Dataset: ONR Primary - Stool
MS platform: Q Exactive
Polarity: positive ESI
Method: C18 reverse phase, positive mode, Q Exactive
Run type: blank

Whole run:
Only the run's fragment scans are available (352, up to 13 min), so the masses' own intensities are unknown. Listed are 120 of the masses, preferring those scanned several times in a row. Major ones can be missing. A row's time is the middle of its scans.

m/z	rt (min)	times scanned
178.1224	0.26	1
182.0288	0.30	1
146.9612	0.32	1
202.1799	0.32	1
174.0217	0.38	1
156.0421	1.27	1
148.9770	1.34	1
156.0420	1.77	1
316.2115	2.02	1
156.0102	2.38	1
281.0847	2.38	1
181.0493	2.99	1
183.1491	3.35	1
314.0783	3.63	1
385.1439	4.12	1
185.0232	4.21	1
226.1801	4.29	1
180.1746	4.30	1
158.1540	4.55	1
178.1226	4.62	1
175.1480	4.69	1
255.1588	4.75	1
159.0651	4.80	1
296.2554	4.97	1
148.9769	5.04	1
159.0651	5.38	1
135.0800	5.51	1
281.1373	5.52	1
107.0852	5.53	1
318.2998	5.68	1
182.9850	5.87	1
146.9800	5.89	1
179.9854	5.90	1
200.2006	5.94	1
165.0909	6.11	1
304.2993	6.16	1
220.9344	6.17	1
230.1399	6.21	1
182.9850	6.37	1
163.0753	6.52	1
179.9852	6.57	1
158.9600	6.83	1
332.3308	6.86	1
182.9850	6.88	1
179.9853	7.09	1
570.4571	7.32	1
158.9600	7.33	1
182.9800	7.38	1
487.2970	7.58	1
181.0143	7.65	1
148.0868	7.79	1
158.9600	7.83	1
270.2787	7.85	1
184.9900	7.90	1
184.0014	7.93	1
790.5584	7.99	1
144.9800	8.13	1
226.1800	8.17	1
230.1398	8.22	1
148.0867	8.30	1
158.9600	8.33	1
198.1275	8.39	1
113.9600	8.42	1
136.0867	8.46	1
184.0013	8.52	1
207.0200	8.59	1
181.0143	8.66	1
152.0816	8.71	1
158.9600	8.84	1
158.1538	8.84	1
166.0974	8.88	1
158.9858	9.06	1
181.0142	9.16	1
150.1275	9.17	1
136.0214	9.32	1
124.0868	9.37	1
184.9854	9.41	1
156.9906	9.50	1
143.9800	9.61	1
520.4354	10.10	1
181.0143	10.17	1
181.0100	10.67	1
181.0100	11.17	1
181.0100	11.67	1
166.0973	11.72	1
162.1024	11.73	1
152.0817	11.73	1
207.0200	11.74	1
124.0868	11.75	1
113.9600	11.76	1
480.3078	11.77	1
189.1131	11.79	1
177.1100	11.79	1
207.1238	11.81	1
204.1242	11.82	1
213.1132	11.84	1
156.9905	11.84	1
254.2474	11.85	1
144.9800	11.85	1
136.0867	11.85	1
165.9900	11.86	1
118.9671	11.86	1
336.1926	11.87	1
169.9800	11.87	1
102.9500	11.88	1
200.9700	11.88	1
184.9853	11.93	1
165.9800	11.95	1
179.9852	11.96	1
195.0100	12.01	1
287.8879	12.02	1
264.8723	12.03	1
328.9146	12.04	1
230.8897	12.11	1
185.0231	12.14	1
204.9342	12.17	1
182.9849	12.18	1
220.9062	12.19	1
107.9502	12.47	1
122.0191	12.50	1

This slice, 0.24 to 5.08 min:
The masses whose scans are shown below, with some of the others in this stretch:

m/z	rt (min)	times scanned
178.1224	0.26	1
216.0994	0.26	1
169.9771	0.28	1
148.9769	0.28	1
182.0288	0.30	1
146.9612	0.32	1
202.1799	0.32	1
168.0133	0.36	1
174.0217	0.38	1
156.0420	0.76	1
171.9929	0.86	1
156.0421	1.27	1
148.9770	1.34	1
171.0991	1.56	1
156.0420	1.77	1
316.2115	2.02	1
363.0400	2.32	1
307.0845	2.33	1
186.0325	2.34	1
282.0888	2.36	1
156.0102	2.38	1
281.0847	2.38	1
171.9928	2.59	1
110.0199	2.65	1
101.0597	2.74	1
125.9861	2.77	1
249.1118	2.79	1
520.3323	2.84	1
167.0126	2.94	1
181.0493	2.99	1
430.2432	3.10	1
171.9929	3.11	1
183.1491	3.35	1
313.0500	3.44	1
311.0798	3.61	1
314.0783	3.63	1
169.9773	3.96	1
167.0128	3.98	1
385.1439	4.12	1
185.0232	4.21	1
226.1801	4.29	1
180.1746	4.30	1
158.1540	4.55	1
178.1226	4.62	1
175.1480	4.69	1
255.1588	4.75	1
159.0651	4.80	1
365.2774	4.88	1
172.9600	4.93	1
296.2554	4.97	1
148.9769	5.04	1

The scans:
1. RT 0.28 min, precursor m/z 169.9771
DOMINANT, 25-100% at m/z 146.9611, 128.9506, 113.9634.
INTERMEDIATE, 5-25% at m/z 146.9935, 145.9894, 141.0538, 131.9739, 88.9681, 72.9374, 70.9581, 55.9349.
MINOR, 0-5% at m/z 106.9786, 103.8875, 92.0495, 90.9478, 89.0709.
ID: Reads as inorganic or metal-containing ion.

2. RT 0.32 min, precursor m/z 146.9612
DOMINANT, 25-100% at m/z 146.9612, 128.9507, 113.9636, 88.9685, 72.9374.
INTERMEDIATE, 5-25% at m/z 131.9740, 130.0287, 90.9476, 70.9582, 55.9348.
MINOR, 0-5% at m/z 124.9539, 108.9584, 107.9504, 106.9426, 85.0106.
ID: Reads as inorganic or metal-containing ion.

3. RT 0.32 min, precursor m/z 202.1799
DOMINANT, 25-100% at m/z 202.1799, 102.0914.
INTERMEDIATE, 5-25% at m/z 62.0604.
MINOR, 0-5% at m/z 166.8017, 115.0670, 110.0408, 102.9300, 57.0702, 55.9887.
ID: [M+H]+ of C11H23NO2, probably 4-Hydroxy-1-(2-hydroxyethyl)-2,2,6,6-tetramethylpiperidine, CC1(C)CC(O)CC(C)(C)N1CCO. Likely class: Piperidines.
Peaks:
202.1799: precursor
102.0914: C5H12NO+
62.0604: C2H8NO+
Ranked candidates for C11H23NO2 [M+H]+:
4-Hydroxy-1-(2-hydroxyethyl)-2,2,6,6-tetramethylpiperidine, CC1(C)CC(O)CC(C)(C)N1CCO: 77%
1-(2-hydroxyethyl)-2,2,5,6-tetramethylpiperidin-4-ol, CC1C(O)CC(C)(C)N(CCO)C1C: 4%
1-(2-hydroxyethyl)-2,2,5,5-tetramethylpiperidin-4-ol, CC1(C)CN(CCO)C(C)(C)CC1O: 4%
something else: 15%

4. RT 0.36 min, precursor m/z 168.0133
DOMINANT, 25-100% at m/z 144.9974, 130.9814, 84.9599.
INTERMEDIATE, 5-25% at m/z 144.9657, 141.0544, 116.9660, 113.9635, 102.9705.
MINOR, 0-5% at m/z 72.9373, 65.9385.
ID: Reads as inorganic or metal-containing ion.

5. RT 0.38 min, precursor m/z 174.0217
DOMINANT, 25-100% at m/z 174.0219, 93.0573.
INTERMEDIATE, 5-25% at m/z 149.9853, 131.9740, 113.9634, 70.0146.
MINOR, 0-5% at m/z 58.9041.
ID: Tentatively Metanilic acid, Nc1cccc(S(=O)(=O)O)c1 (C6H7NO3S, [M+H]+).
Peaks:
174.0219: precursor
131.9740: C3H2NO3S+ loss of C3H6
113.9634: C3NO2S+ loss of C3H8O
93.0573: C6H7N+•
Ranked candidates for C6H7NO3S [M+H]+:
Metanilic acid, Nc1cccc(S(=O)(=O)O)c1: 55%
Sulfanilic acid, Nc1ccc(S(=O)(=O)O)cc1: 5%
something else: 40%

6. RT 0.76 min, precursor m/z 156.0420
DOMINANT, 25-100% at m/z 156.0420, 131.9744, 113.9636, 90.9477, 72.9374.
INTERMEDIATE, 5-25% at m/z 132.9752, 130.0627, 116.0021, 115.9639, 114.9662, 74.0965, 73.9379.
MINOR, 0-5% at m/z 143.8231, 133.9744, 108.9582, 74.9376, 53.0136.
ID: Tentative composition C8H7NNaO+. This ion alone may not settle the call. Some main peaks are unassigned, so the spectrum may be mixed.

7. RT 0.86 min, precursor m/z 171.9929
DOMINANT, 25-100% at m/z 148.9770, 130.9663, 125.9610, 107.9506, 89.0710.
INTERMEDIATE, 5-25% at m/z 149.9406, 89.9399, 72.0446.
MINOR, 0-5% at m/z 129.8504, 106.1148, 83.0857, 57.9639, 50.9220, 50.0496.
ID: Reads as inorganic or metal-containing ion.

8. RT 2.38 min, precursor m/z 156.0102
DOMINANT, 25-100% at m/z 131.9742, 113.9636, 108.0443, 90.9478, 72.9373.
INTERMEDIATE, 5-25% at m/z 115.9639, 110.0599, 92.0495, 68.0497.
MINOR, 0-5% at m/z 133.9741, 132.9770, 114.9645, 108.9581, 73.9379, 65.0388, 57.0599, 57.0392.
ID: Reads as inorganic or metal-containing ion.

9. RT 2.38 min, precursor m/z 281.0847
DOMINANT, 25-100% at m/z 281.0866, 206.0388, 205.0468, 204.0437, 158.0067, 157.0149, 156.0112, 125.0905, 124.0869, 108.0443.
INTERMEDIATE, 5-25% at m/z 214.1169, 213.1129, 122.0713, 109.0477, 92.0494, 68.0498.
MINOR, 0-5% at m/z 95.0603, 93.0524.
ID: No confident formula. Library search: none.

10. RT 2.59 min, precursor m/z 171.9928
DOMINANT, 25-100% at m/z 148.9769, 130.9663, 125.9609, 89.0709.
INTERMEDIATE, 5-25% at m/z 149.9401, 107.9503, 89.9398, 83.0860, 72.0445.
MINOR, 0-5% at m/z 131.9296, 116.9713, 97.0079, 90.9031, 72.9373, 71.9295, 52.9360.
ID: Reads as inorganic or metal-containing ion.

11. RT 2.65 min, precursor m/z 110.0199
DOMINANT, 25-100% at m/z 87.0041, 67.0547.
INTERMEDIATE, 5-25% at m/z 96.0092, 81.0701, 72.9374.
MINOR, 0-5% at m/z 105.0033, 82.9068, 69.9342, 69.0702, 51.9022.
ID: No confident formula. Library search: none.

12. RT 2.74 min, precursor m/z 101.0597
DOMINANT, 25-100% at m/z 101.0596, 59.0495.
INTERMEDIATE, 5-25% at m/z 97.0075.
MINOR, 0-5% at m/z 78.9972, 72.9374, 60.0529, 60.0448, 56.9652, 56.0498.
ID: Ion C5H9O2+, likely [M+H]+ of C5H8O2; structure open.
Peaks:
101.0596: precursor
59.0495: C3H7O+ loss of C2H2O
Ranked candidates:
Acetylacetone, CC(=O)CC(C)=O as [M+H]+: 37%
3-hydroxyisovaleric acid, CC(C)(O)CC(=O)O as [M+H-H2O]+: 4%
Isopropenyl acetate, C=C(C)OC(C)=O as [M+H]+: 4%
something else: 55%

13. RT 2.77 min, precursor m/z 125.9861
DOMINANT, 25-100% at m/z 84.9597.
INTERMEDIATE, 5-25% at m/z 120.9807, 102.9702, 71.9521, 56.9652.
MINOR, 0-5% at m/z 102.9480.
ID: Reads as calcium adduct ion (CaC3H4NO2+).

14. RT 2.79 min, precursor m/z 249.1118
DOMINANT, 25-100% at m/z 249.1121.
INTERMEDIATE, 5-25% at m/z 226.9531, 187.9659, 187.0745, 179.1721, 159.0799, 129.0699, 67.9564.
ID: Tentative composition C14H17O4+.
Peaks:
249.1121: precursor
187.0745: C12H11O2+ loss of C2H6O2
159.0799: C11H11O+ loss of C3H6O3
129.0699: C10H9+
Ranked candidates for C14H16O4 [M+H]+:
CC1(CO)C=Cc2c(ccc3c2OCC(O)C3)O1: 12%
C1=CC2(OCCO2)C2C1C1C=CC2C12OCCO2: 5%
Pyriculariol, CC(O)C(O)C=CC=Cc1cccc(O)c1C=O: 4%
something else: 79%

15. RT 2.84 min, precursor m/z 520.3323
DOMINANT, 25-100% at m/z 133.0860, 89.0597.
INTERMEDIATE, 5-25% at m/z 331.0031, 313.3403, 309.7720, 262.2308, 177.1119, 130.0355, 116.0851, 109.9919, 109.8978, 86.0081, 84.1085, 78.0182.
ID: [M+NH4]+ of C22H46O12, probably undecaethylene glycol, OCCOCCOCCOCCOCCOCCOCCOCCOCCOCCOCCO. Likely class: Organooxygen compounds. A better scan would help confirm this.
Peaks:
177.1119: C8H17O4+ (*CCOCCOCCOCCO)
133.0860: C6H13O3+ (*CCOCCOCCO)
89.0597: C4H9O2+ (*CCOCCO)
Ranked candidates for C22H46O12 [M+NH4]+:
undecaethylene glycol, OCCOCCOCCOCCOCCOCCOCCOCCOCCOCCOCCO: 90%
something else: 10%

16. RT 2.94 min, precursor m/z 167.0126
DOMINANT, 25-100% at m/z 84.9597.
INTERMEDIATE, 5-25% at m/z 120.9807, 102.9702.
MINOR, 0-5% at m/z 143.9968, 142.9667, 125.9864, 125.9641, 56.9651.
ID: Reads as inorganic or metal-containing ion.

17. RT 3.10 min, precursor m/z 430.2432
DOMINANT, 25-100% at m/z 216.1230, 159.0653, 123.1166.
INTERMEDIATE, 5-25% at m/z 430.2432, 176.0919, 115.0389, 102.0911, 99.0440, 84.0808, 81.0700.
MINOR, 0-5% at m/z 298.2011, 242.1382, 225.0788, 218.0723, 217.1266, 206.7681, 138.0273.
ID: [M+H]+ of C21H35NO8, probably COC(=O)CCC(=O)OCCN1C(C)(C)CC(OC(=O)CCC(=O)OC)CC1(C)C. Likely class: Carboxylic acids and derivatives.
Peaks:
430.2432: precursor
242.1382: C12H20NO4+
216.1230: C10H18NO4+
176.0919: C7H14NO4+
159.0653: C7H11O4+ (*CCOC(=O)CCC(=O)OC)
123.1166: C9H15+
115.0389: C5H7O3+ (*C(=O)CCC(=O)OC)
102.0911: C5H12NO+
99.0440: C5H7O2+
84.0808: C5H10N+ tetrahydropyridinium (piperidine type)
81.0700: C6H9+
Ranked candidates for C21H35NO8 [M+H]+:
COC(=O)CCC(=O)OCCN1C(C)(C)CC(OC(=O)CCC(=O)OC)CC1(C)C: 78%
something else: 22%

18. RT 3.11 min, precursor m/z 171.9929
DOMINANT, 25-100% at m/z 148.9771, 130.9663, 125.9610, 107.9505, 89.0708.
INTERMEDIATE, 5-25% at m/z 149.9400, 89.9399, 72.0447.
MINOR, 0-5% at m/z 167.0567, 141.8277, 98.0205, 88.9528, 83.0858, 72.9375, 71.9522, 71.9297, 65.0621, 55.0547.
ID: Reads as inorganic or metal-containing ion.

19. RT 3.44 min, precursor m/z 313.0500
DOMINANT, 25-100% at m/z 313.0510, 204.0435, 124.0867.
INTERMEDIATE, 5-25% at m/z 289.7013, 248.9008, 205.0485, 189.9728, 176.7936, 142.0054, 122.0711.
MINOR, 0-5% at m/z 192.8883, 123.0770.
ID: The ion is C12H14ClN4O2S+.

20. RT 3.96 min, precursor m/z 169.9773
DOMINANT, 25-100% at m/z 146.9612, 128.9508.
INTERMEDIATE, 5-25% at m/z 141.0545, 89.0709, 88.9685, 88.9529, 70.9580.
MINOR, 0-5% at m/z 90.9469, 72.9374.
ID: Reads as inorganic or metal-containing ion.

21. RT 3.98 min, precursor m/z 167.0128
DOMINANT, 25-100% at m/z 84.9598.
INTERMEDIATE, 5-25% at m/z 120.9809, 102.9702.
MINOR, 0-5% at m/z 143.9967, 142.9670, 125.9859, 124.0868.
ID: Reads as calcium adduct ion (CaC5H7N2O2+).

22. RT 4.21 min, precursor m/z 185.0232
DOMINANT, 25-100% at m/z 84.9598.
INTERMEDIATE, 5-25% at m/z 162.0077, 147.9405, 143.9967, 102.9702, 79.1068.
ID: Reads as calcium adduct ion (CaC5H9N2O3+).

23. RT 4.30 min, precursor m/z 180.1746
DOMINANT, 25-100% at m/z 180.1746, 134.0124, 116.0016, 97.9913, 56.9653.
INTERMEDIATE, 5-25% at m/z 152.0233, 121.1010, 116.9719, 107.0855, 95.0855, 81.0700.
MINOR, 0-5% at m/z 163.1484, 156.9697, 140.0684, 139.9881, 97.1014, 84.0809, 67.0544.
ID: The ion is C12H22N+. A better scan would help confirm this. Some main peaks are unassigned, so the spectrum may be mixed.

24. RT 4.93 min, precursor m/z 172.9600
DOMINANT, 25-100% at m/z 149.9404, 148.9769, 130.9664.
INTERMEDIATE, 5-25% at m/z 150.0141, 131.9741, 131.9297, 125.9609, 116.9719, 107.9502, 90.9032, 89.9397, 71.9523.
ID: Reads as inorganic or metal-containing ion.

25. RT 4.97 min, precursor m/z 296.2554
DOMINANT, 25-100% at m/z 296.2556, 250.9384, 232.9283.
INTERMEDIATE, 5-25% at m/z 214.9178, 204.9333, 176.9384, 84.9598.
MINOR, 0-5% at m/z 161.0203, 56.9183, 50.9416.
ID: Reads as inorganic or metal-containing ion.

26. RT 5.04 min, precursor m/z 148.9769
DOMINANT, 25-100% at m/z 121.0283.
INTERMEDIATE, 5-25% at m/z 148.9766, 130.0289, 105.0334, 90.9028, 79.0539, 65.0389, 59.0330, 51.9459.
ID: No confident formula. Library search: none.

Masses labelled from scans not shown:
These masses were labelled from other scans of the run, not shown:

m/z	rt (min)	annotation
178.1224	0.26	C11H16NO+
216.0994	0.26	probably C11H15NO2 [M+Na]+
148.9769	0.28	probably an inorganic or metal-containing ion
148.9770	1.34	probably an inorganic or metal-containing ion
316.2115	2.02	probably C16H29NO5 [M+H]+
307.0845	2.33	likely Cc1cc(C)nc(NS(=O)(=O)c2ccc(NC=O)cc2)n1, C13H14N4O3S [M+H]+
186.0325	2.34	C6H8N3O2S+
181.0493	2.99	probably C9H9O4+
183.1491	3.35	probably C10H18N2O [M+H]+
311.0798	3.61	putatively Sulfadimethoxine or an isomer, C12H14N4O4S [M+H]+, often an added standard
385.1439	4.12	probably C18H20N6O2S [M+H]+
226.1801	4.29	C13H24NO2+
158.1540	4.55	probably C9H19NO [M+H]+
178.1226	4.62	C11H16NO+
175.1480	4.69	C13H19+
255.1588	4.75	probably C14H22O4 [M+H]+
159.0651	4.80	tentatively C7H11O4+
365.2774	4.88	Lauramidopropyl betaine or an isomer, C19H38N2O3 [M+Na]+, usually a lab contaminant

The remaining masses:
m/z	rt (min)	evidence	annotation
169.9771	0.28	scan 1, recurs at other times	probably an inorganic or metal-containing ion (perhaps background, or a peak's tail)
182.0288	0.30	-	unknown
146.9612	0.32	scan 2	probably an inorganic or metal-containing ion
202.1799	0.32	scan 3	likely 4-Hydroxy-1-(2-hydroxyethyl)-2,2,6,6-tetramethylpiperidine, C11H23NO2 [M+H]+, usually a lab contaminant
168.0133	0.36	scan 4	probably an inorganic or metal-containing ion
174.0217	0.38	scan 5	tentatively Metanilic acid, C6H7NO3S [M+H]+
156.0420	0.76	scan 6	tentatively C8H7NNaO+ (the spectrum may be mixed)
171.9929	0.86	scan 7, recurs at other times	probably an inorganic or metal-containing ion (perhaps background, or a peak's tail)
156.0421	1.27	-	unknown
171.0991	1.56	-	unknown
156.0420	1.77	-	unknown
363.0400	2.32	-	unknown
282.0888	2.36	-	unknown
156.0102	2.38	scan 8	probably an inorganic or metal-containing ion
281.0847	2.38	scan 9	unknown
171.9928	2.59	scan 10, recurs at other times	probably an inorganic or metal-containing ion (perhaps background, or a peak's tail)
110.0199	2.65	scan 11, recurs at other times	unknown (perhaps background, or a peak's tail)
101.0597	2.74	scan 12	probably C5H8O2 [M+H]+
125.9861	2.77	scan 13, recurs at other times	probably a calcium adduct ion (perhaps background, or a peak's tail)
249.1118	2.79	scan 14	tentatively C14H17O4+
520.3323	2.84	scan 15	likely undecaethylene glycol, C22H46O12 [M+NH4]+, usually a lab contaminant
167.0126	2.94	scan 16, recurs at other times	probably an inorganic or metal-containing ion (perhaps background, or a peak's tail)
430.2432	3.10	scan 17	likely COC(=O)CCC(=O)OCCN1C(C)(C)CC(OC(=O)CCC(=O)OC)CC1(C)C, C21H35NO8 [M+H]+, usually a lab contaminant
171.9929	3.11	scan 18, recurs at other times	probably an inorganic or metal-containing ion (perhaps background, or a peak's tail)
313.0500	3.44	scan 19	probably C12H14ClN4O2S+
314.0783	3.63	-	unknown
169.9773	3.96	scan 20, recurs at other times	probably an inorganic or metal-containing ion (perhaps background, or a peak's tail)
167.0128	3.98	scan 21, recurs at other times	probably a calcium adduct ion (perhaps background, or a peak's tail)
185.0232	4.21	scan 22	probably a calcium adduct ion
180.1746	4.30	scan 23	probably C12H22N+ (the spectrum may be mixed)
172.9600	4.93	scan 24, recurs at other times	probably an inorganic or metal-containing ion (perhaps background, or a peak's tail)
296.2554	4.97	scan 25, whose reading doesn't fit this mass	unknown
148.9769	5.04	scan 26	unknown